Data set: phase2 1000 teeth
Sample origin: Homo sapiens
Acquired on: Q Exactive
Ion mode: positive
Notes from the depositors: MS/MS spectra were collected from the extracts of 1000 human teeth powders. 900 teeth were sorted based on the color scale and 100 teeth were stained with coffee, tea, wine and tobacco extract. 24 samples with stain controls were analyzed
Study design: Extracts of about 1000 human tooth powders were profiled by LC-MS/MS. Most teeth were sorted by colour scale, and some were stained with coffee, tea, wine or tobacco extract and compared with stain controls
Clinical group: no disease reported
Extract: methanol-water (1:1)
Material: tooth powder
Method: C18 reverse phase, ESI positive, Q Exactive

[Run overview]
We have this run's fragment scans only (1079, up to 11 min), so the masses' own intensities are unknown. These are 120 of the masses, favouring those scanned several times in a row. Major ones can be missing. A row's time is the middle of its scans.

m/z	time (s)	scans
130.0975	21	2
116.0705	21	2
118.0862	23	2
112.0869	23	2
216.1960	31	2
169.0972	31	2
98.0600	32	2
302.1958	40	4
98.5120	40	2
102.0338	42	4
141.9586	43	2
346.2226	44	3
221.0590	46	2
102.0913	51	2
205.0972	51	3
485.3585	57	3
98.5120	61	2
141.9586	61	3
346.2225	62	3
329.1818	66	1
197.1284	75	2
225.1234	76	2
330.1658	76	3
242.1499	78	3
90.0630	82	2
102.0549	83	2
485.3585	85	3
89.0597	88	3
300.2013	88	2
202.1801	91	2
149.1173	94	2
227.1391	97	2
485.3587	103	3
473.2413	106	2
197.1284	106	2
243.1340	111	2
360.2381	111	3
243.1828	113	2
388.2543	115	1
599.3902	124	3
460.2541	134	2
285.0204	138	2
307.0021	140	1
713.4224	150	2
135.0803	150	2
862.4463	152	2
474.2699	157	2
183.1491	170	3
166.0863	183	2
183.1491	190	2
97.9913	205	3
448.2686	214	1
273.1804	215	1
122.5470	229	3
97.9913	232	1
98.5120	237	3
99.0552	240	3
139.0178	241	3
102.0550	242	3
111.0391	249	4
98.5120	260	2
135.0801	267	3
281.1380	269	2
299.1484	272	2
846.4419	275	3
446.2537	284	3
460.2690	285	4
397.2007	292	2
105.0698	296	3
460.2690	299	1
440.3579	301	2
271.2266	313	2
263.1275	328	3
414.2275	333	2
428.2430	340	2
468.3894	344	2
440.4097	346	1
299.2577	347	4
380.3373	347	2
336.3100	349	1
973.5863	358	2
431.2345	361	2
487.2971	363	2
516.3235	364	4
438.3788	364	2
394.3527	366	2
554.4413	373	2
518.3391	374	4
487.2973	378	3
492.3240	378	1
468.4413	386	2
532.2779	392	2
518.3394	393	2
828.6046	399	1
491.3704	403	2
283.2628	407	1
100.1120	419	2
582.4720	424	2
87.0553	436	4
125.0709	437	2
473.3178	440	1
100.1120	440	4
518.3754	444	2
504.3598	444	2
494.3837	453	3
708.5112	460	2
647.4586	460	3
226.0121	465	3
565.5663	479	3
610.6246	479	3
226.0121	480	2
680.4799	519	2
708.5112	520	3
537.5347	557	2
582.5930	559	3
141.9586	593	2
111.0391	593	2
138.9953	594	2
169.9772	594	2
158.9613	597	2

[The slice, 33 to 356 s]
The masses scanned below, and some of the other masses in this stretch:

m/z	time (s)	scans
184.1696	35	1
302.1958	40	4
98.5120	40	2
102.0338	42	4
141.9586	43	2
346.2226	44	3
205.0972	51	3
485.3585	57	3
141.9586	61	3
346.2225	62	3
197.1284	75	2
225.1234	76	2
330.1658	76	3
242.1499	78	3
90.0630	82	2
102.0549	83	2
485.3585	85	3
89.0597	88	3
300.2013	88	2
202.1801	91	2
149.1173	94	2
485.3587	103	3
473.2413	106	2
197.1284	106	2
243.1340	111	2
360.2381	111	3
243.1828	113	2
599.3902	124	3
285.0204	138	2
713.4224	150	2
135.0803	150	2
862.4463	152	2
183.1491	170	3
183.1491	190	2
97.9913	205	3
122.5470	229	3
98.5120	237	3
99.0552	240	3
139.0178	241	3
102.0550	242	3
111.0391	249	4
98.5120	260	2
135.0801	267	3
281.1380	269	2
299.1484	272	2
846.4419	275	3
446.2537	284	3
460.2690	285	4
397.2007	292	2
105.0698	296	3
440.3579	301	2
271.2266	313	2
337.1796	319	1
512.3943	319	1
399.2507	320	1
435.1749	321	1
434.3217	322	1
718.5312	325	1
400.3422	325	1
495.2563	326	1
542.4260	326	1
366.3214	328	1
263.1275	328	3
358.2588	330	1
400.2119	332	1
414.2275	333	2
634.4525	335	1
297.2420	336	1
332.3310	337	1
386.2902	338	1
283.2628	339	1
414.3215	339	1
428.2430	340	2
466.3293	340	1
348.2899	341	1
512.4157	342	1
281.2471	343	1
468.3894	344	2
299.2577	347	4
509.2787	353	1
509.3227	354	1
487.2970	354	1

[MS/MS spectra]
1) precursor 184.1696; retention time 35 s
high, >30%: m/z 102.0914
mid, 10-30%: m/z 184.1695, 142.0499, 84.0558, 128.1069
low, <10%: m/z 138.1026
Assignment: Ion C11H22NO+, likely [M+H]+ of C11H21NO; structure open. Estimated probability 0.88.
Peak assignments:
102.0914 C5H12NO+ loss of C6H10
128.1069 C7H14NO+ loss of C4H8
184.1695 C11H22NO+ precursor

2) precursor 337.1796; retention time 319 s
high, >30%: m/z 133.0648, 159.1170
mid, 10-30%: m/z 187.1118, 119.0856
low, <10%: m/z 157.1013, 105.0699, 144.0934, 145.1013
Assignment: Ion formula probably C22H25O3+. Estimated probability 0.69.
Peak assignments:
105.0699 C8H9+
119.0856 C9H11+
133.0648 C9H9O+
157.1013 C12H13+
159.1170 C12H15+
187.1118 C13H15O+

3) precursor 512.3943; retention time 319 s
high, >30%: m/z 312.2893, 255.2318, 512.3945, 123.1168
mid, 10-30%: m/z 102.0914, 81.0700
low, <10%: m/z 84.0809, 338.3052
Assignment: Ion formula probably C29H54NO6+. Estimated probability 0.77.
Peak assignments:
81.0700 C6H9+
84.0809 C5H10N+
102.0914 C5H12NO+
123.1168 C9H15+
255.2318 C16H31O2+
312.2893 C19H38NO2+
338.3052 C21H40NO2+
512.3945 C29H54NO6+ precursor

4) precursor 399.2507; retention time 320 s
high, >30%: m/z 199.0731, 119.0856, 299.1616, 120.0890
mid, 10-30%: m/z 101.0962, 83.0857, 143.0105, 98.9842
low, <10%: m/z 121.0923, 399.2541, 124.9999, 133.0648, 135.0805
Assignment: Level 3: C18H39O7P | [M+H]+ | Tri(butoxyethyl)phosphate or isomer | CCCCOCCOP(=O)(OCCOCCCC)OCCOCCCC.
Peak assignments:
83.0857 C6H11+
98.9842 H4O4P+
101.0962 C6H13O+
124.9999 C2H6O4P+
143.0105 C2H8O5P+
199.0731 C6H16O5P+
299.1616 C12H28O6P+
399.2541 C18H40O7P+ precursor

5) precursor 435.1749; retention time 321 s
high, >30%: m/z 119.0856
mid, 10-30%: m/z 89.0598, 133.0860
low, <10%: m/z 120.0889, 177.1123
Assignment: Fragments with one fitting formula: 133.0860 C6H13O3+, 119.0856 C9H11+, 89.0598 C4H9O2+.

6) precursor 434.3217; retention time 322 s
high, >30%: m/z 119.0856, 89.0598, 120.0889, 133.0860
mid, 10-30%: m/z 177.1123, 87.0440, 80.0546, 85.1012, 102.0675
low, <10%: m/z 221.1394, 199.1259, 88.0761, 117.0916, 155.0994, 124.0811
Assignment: Fragments with one fitting formula: 133.0860 C6H13O3+, 119.0856 C9H11+, 89.0598 C4H9O2+, 88.0761 C4H10NO+, 87.0440 C4H7O2+, 85.1012 C6H13+.

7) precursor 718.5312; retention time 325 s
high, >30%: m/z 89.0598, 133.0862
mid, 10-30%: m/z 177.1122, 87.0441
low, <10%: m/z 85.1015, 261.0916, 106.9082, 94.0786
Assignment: Tentatively CCCCCCCCCCCOCCOCCOCCOCCOCCOCCOCCOCCOCCOCCOCCOCCO or a related isomer (C35H72O13, [M+NH4]+). Estimated probability 0.66.
Peak assignments:
85.1015 C6H13+
87.0441 C4H7O2+
89.0598 C4H9O2+
133.0862 C6H13O3+
177.1122 C8H17O4+

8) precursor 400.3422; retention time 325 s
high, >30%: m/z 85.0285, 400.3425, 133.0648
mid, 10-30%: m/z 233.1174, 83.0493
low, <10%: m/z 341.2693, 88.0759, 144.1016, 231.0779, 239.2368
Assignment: [M+H]+ of CAR 16:0, C23H45NO4 (rule-based lipid annotation).
Peak assignments:
83.0493 C5H7O+
85.0285 C4H5O2+
88.0759 C4H10NO+
133.0648 C9H9O+
341.2693 C20H37O4+ loss of C3H9N
400.3425 C23H46NO4+ precursor

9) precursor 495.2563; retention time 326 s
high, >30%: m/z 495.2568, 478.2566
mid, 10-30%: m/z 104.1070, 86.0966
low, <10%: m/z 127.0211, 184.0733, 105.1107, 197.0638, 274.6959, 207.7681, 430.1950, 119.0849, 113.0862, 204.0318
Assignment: Fragments with one fitting formula: 104.1070 C5H14NO+, 86.0966 C5H12N+.

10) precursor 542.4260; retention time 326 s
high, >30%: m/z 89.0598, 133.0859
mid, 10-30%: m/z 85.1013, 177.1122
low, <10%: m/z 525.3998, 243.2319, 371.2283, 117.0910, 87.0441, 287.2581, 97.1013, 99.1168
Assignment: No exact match. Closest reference: Polidocanol, CCCCCCCCCCCCOCCOCCOCCOCCOCCOCCOCCOCCOCCO ([M+NH4]+ 600.4681), shifted by -58.0419 (-C3H6O). Formula C27H56O9, [M+NH4]+. The link is tentative.
Peak assignments:
85.1013 C6H13+
87.0441 C4H7O2+
89.0598 C4H9O2+
97.1013 C7H13+
99.1168 C7H15+
117.0910 C6H13O2+
133.0859 C6H13O3+
177.1122 C8H17O4+
243.2319 C15H31O2+
371.2283 C16H35O9+
525.3998 C27H57O9+ loss of NH3

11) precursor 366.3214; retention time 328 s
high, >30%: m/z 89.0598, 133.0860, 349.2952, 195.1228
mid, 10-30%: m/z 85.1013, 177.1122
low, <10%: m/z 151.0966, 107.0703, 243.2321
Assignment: Ion C19H44NO5+, likely [M+NH4]+ of C19H40O5; structure open. Estimated probability 0.99. Class: Organooxygen compounds.
Peak assignments:
85.1013 C6H13+
107.0703 C4H11O3+
151.0966 C6H15O4+
195.1228 C8H19O5+
349.2952 C19H41O5+ loss of NH3
Possible structures for C19H40O5 [M+NH4]+ (probability):
2-[2-[2-(2-undecoxyethoxy)ethoxy]ethoxy]ethanol, CCCCCCCCCCCOCCOCCOCCOCCO (49%)
not listed (51%)

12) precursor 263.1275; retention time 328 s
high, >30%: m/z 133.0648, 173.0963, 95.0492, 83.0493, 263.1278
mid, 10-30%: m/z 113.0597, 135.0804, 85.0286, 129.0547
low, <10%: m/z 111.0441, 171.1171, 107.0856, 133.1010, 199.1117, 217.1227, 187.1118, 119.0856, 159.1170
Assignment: Ion formula C15H19O4+; adduct and structure open. Estimated probability 1.00.
Peak assignments:
83.0493 C5H7O+
85.0286 C4H5O2+
95.0492 C6H7O+
107.0856 C8H11+
111.0441 C6H7O2+
113.0597 C6H9O2+
119.0856 C9H11+
129.0547 C6H9O3+
133.0648 C9H9O+
133.1010 C10H13+
135.0804 C9H11O+
159.1170 C12H15+
171.1171 C13H15+ loss of C2H4O4
173.0963 C12H13O+ loss of C3H6O3
187.1118 C13H15O+ loss of C2H4O3
199.1117 C14H15O+ loss of CH2O2 + H2O
217.1227 C14H17O2+ loss of CH2O2
263.1278 C15H19O4+ precursor

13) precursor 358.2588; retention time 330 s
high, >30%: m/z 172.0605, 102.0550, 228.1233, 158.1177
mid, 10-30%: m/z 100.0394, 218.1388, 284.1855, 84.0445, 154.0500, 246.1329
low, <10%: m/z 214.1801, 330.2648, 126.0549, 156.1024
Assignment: Ion C19H36NO5+, likely [M+H]+ of C19H35NO5; structure open. Estimated probability 0.91.
Peak assignments:
84.0445 C4H6NO+
100.0394 C4H6NO2+
102.0550 C4H8NO2+
126.0549 C6H8NO2+
154.0500 C7H8NO3+
156.1024 C8H14NO2+
158.1177 C8H16NO2+
172.0605 C7H10NO4+
214.1801 C12H24NO2+
218.1388 C10H20NO4+
228.1233 C11H18NO4+
246.1329 C11H20NO5+
284.1855 C15H26NO4+ loss of C4H10O
330.2648 C18H36NO4+ loss of CO

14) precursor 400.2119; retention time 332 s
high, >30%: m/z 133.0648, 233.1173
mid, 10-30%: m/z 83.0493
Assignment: Ion C23H30NO5+, likely [M+NH4]+ of C23H26O5; structure open. Estimated probability 0.95.
Peak assignments:
83.0493 C5H7O+
133.0648 C9H9O+
233.1173 C14H17O3+

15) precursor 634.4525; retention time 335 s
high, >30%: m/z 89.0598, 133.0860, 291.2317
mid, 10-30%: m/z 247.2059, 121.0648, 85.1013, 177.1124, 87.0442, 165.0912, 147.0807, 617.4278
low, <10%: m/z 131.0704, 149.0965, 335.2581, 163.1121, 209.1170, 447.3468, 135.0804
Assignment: C33H60O10, seen as [M+NH4]+. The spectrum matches Nonoxynol-9, CCCCCCCCCc1ccc(OCCOCCOCCOCCOCCOCCOCCOCCOCCO)cc1 (MSI level 2).
Peak assignments:
85.1013 C6H13+ (piece *CCCCCC)
87.0442 C4H7O2+
89.0598 C4H9O2+ (piece *CCOCCO)
121.0648 C8H9O+
131.0704 C6H11O3+
133.0860 C6H13O3+ (piece *CCOCCOCCO)
135.0804 C9H11O+
147.0807 C10H11O+
149.0965 C10H13O+
163.1121 C11H15O+
165.0912 C10H13O2+
177.1124 C8H17O4+ (piece *CCOCCOCCOCCO)
209.1170 C12H17O3+
247.2059 C17H27O+ (piece *CCOc1ccc(CCCCCCCCC)cc1)
291.2317 C19H31O2+ (piece *CCOCCOc1ccc(CCCCCCCCC)cc1)
335.2581 C21H35O3+ (piece *CCOCCOCCOc1ccc(CCCCCCCCC)cc1)
617.4278 C33H61O10+ loss of NH3

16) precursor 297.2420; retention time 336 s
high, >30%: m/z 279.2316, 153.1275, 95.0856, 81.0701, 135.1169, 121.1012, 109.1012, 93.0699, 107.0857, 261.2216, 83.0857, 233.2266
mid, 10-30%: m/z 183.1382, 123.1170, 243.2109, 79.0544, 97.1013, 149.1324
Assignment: Ion formula C18H33O3+; adduct and structure open. Estimated probability 1.00.
Peak assignments:
79.0544 C6H7+
81.0701 C6H9+
83.0857 C6H11+
93.0699 C7H9+
95.0856 C7H11+
97.1013 C7H13+
107.0857 C8H11+
109.1012 C8H13+
121.1012 C9H13+
123.1170 C9H15+
135.1169 C10H15+
149.1324 C11H17+
153.1275 C10H17O+
183.1382 C11H19O2+
233.2266 C17H29+ loss of CH2O2 + H2O
243.2109 C18H27+ loss of 3 H2O
261.2216 C18H29O+ loss of 2 H2O
279.2316 C18H31O2+ loss of H2O

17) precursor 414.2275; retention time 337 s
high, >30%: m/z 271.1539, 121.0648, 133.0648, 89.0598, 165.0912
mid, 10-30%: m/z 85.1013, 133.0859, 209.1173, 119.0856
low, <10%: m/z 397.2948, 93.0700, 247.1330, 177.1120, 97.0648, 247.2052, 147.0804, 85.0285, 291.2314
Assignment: Ion formula probably C24H32NO5+. Estimated probability 0.81.
Peak assignments:
85.0285 C4H5O2+
85.1013 C6H13+
93.0700 C7H9+
97.0648 C6H9O+
119.0856 C9H11+
121.0648 C8H9O+
133.0648 C9H9O+
147.0804 C10H11O+
165.0912 C10H13O2+
209.1173 C12H17O3+
247.1330 C15H19O3+
247.2052 C17H27O+
271.1539 C14H23O5+

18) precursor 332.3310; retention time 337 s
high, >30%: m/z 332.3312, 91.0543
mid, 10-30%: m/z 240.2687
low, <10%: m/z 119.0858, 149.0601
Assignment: [M]+ of C23H42N: Benzyl-dimethyl-tetradecylammonium, CCCCCCCCCCCCCC[N+](C)(C)Cc1ccccc1, or an isomer much like it. Estimated probability 0.98.
Peak assignments:
91.0543 C7H7+
119.0858 C9H11+
240.2687 C16H34N+ loss of C7H8
332.3312 C23H42N+ precursor

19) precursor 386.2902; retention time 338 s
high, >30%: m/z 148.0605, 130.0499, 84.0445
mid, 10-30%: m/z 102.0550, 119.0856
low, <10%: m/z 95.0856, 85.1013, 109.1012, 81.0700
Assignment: Level 2: C21H39NO5 | [M+H]+ | CCCCCCCCCCCCCCCC(=O)NC(CCC(=O)O)C(=O)O Chain isomers are possible.
Peak assignments:
81.0700 C6H9+
84.0445 C4H6NO+
85.1013 C6H13+
95.0856 C7H11+
102.0550 C4H8NO2+
109.1012 C8H13+
130.0499 C5H8NO3+
148.0605 C5H10NO4+

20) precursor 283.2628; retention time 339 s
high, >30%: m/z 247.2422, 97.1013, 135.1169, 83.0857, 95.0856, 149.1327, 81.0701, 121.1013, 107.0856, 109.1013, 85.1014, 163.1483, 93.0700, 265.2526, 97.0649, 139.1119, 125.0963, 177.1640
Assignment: Ion formula C18H35O2+; adduct and structure open. Estimated probability 1.00.
Peak assignments:
81.0701 C6H9+
83.0857 C6H11+
85.1014 C6H13+
93.0700 C7H9+
95.0856 C7H11+
97.0649 C6H9O+
97.1013 C7H13+
107.0856 C8H11+
109.1013 C8H13+
121.1013 C9H13+
125.0963 C8H13O+
135.1169 C10H15+
139.1119 C9H15O+
149.1327 C11H17+
247.2422 C18H31+ loss of 2 H2O
265.2526 C18H33O+ loss of H2O

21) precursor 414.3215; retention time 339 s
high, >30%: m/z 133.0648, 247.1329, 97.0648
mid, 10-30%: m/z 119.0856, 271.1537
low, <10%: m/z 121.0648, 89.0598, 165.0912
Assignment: Ion formula C23H44NO5+; adduct and structure open. Estimated probability 1.00.
Peak assignments:
97.0648 C6H9O+
119.0856 C9H11+
121.0648 C8H9O+
133.0648 C9H9O+
165.0912 C10H13O2+
271.1537 C14H23O5+

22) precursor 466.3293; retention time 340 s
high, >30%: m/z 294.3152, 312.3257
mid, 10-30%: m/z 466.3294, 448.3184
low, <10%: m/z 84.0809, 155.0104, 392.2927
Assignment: Ion C23H49NO6P+, likely [M+H]+ of C23H48NO6P; structure open. Estimated probability 0.97.
Peak assignments:
84.0809 C5H10N+
155.0104 C3H8O5P+
294.3152 C20H40N+
312.3257 C20H42NO+
392.2927 C20H43NO4P+ loss of C3H6O2
448.3184 C23H47NO5P+ loss of H2O
466.3294 C23H49NO6P+ precursor

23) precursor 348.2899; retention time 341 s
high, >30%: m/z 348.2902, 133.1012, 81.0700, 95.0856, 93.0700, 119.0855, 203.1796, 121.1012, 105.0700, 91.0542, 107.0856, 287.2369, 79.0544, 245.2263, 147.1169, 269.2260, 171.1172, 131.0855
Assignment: [M+H]+ of NAE 20:4, C22H37NO2; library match, given at the level the spectrum supports.
Peak assignments:
79.0544 C6H7+
81.0700 C6H9+
91.0542 C7H7+
93.0700 C7H9+
95.0856 C7H11+
105.0700 C8H9+
107.0856 C8H11+
119.0855 C9H11+
121.1012 C9H13+
131.0855 C10H11+
133.1012 C10H13+
147.1169 C11H15+
171.1172 C13H15+
203.1796 C15H23+
245.2263 C18H29+
269.2260 C20H29+
287.2369 C20H31O+ loss of C2H7NO
348.2902 C22H38NO2+ precursor

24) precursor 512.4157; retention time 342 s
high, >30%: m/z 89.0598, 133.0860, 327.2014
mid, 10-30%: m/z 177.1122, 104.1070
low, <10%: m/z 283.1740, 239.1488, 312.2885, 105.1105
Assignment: Ion C26H58NO8+, likely [M+NH4]+ of C26H54O8; structure open. Estimated probability 0.96.
Peak assignments:
89.0598 C4H9O2+
133.0860 C6H13O3+
177.1122 C8H17O4+
327.2014 C14H31O8+

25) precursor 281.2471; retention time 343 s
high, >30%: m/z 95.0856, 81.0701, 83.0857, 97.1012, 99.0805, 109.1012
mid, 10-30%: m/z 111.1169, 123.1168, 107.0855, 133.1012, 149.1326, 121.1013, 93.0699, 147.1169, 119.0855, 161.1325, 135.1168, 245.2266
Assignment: Ion formula C18H33O2+; adduct and structure open. Estimated probability 1.00.
Peak assignments:
81.0701 C6H9+
83.0857 C6H11+
93.0699 C7H9+
95.0856 C7H11+
97.1012 C7H13+
99.0805 C6H11O+
107.0855 C8H11+
109.1012 C8H13+
111.1169 C8H15+
119.0855 C9H11+
121.1013 C9H13+
123.1168 C9H15+
133.1012 C10H13+
135.1168 C10H15+
147.1169 C11H15+
149.1326 C11H17+
245.2266 C18H29+ loss of 2 H2O

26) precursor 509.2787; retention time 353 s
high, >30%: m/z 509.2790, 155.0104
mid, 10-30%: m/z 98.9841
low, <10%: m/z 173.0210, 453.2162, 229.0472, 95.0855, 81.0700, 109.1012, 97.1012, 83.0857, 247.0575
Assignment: Ion formula probably C29H43NaO4P+. Another ion of the same compound would help confirm this.

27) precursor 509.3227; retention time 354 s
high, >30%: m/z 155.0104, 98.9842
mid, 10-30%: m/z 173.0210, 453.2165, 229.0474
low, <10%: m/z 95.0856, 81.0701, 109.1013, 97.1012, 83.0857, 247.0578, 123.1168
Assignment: A weak lead: LPG O-19:2, C25H49O8P, [M+H]+. Estimated probability 0.57.
Peak assignments:
81.0701 C6H9+
83.0857 C6H11+
95.0856 C7H11+
97.1012 C7H13+
98.9842 H4O4P+
109.1013 C8H13+
155.0104 C3H8O5P+
173.0210 C3H10O6P+
229.0474 C6H14O7P+

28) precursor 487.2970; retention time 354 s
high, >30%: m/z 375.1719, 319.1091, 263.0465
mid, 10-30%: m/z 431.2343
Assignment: Tentatively CC(C)(C)c1cc2c(c(C(C)(C)C)c1)OP(=O)(O)Oc1c(cc(C(C)(C)C)cc1C(C)(C)C)C2 (C29H43O4P, [M+H]+). Estimated probability 0.54.
Peak assignments:
263.0465 C13H12O4P+
319.1091 C17H20O4P+
375.1719 C21H28O4P+
431.2343 C25H36O4P+ loss of C4H8
Possible structures for C29H43O4P [M+H]+ (probability):
CC(C)(C)c1cc2c(c(C(C)(C)C)c1)OP(=O)(O)Oc1c(cc(C(C)(C)C)cc1C(C)(C)C)C2 (54%)
CC(C)(C)c1ccc2c(C(C)(C)C)c1Cc1c(C(C)(C)C)ccc(c1C(C)(C)C)OP(=O)(O)O2 (4%)
COP1(=O)Oc2c(cc(C(C)(C)C)cc2C(C)(C)C)-c2cc(C(C)(C)C)cc(C(C)(C)C)c2O1 (4%)
CC(C)(C)c1cc2c(c(C(C)(C)C)c1)Cc1c(cc(C(C)(C)C)cc1C(C)(C)C)OP(=O)(O)O2 (4%)
not listed (34%)

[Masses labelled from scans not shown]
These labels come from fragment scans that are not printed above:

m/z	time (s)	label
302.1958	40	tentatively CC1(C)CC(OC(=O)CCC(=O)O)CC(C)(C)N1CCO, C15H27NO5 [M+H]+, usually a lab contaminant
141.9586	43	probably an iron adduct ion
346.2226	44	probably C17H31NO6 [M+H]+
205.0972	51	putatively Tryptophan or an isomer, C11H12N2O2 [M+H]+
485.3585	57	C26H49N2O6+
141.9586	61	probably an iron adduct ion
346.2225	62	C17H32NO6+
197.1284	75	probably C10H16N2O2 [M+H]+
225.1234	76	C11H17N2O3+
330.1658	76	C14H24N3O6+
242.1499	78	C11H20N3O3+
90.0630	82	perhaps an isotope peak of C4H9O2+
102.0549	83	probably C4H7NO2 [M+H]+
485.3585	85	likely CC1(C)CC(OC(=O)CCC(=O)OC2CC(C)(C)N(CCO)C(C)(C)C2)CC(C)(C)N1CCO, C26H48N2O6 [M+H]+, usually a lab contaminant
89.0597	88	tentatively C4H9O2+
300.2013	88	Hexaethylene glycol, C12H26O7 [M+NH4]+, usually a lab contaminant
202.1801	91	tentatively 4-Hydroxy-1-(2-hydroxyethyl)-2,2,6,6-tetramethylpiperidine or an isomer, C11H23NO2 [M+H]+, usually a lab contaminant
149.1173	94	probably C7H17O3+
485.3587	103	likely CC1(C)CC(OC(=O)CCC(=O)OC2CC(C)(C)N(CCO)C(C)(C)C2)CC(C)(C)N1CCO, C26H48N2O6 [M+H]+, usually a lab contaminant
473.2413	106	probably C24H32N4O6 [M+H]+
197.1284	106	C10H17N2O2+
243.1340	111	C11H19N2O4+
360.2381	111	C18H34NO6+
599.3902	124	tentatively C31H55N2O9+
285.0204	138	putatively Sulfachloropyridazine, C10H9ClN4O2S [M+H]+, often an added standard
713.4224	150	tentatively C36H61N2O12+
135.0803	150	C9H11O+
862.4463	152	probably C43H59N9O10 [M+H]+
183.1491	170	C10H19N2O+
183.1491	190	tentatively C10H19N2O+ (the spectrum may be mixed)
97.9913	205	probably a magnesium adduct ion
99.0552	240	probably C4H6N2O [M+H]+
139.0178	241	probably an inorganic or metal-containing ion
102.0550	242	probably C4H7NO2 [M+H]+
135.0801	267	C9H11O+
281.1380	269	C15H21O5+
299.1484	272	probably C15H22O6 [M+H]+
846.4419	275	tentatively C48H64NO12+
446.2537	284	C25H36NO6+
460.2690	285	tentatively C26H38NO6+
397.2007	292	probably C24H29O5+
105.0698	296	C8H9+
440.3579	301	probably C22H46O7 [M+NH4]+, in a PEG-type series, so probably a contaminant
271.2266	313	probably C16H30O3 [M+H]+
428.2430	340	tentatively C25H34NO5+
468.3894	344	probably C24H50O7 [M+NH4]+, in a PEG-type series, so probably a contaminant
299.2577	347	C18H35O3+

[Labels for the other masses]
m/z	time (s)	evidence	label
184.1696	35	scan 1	probably C11H21NO [M+H]+
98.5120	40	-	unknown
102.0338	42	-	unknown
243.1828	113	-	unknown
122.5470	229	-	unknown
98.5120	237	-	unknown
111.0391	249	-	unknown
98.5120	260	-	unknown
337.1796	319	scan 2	tentatively C22H25O3+
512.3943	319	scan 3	tentatively C29H54NO6+
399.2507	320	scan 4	tentatively Tri(butoxyethyl)phosphate or an isomer, C18H39O7P [M+H]+, usually a lab contaminant
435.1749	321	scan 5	unknown
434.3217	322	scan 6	unknown
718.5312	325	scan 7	tentatively CCCCCCCCCCCOCCOCCOCCOCCOCCOCCOCCOCCOCCOCCOCCOCCO or an isomer, C35H72O13 [M+NH4]+, usually a lab contaminant
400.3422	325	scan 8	CAR 16:0, C23H45NO4 [M+H]+
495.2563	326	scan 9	unknown
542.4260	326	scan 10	probably C27H56O9 [M+NH4]+, in a PEG-type series, so probably a contaminant
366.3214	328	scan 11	probably C19H40O5 [M+NH4]+, in a PEG-type series, so probably a contaminant
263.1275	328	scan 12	C15H19O4+
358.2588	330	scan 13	probably C19H35NO5 [M+H]+
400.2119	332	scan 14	probably C23H26O5 [M+NH4]+
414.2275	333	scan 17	tentatively C24H32NO5+
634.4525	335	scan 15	putatively Nonoxynol-9, C33H60O10 [M+NH4]+, usually a lab contaminant
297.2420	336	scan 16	C18H33O3+
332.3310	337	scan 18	Benzyl-dimethyl-tetradecylammonium or an isomer, C23H42N [M]+, usually a lab contaminant
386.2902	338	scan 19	putatively CCCCCCCCCCCCCCCC(=O)NC(CCC(=O)O)C(=O)O or an isomer, C21H39NO5 [M+H]+
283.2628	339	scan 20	C18H35O2+
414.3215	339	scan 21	C23H44NO5+, in a PEG-type series, so probably a contaminant
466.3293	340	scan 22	probably C23H48NO6P [M+H]+
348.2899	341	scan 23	putatively NAE 20:4, C22H37NO2 [M+H]+
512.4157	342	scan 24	probably C26H54O8 [M+NH4]+, in a PEG-type series, so probably a contaminant
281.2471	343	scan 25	C18H33O2+
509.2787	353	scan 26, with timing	probably [M+Na]+ of the molecule that gives 487.2970 (C29H43O4P), usually a lab contaminant
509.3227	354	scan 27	tentatively LPG O-19:2, C25H49O8P [M+H]+
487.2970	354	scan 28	tentatively CC(C)(C)c1cc2c(c(C(C)(C)C)c1)OP(=O)(O)Oc1c(cc(C(C)(C)C)cc1C(C)(C)C)C2, C29H43O4P [M+H]+, usually a lab contaminant

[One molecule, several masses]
- At 354 s, 2 masses probably come from one molecule, tentatively CC(C)(C)c1cc2c(c(C(C)(C)C)c1)OP(=O)(O)Oc1c(cc(C(C)(C)C)cc1C(C)(C)C)C2 (C29H43O4P), usually a lab contaminant: 487.2970 [M+H]+ and 509.2787 [M+Na]+.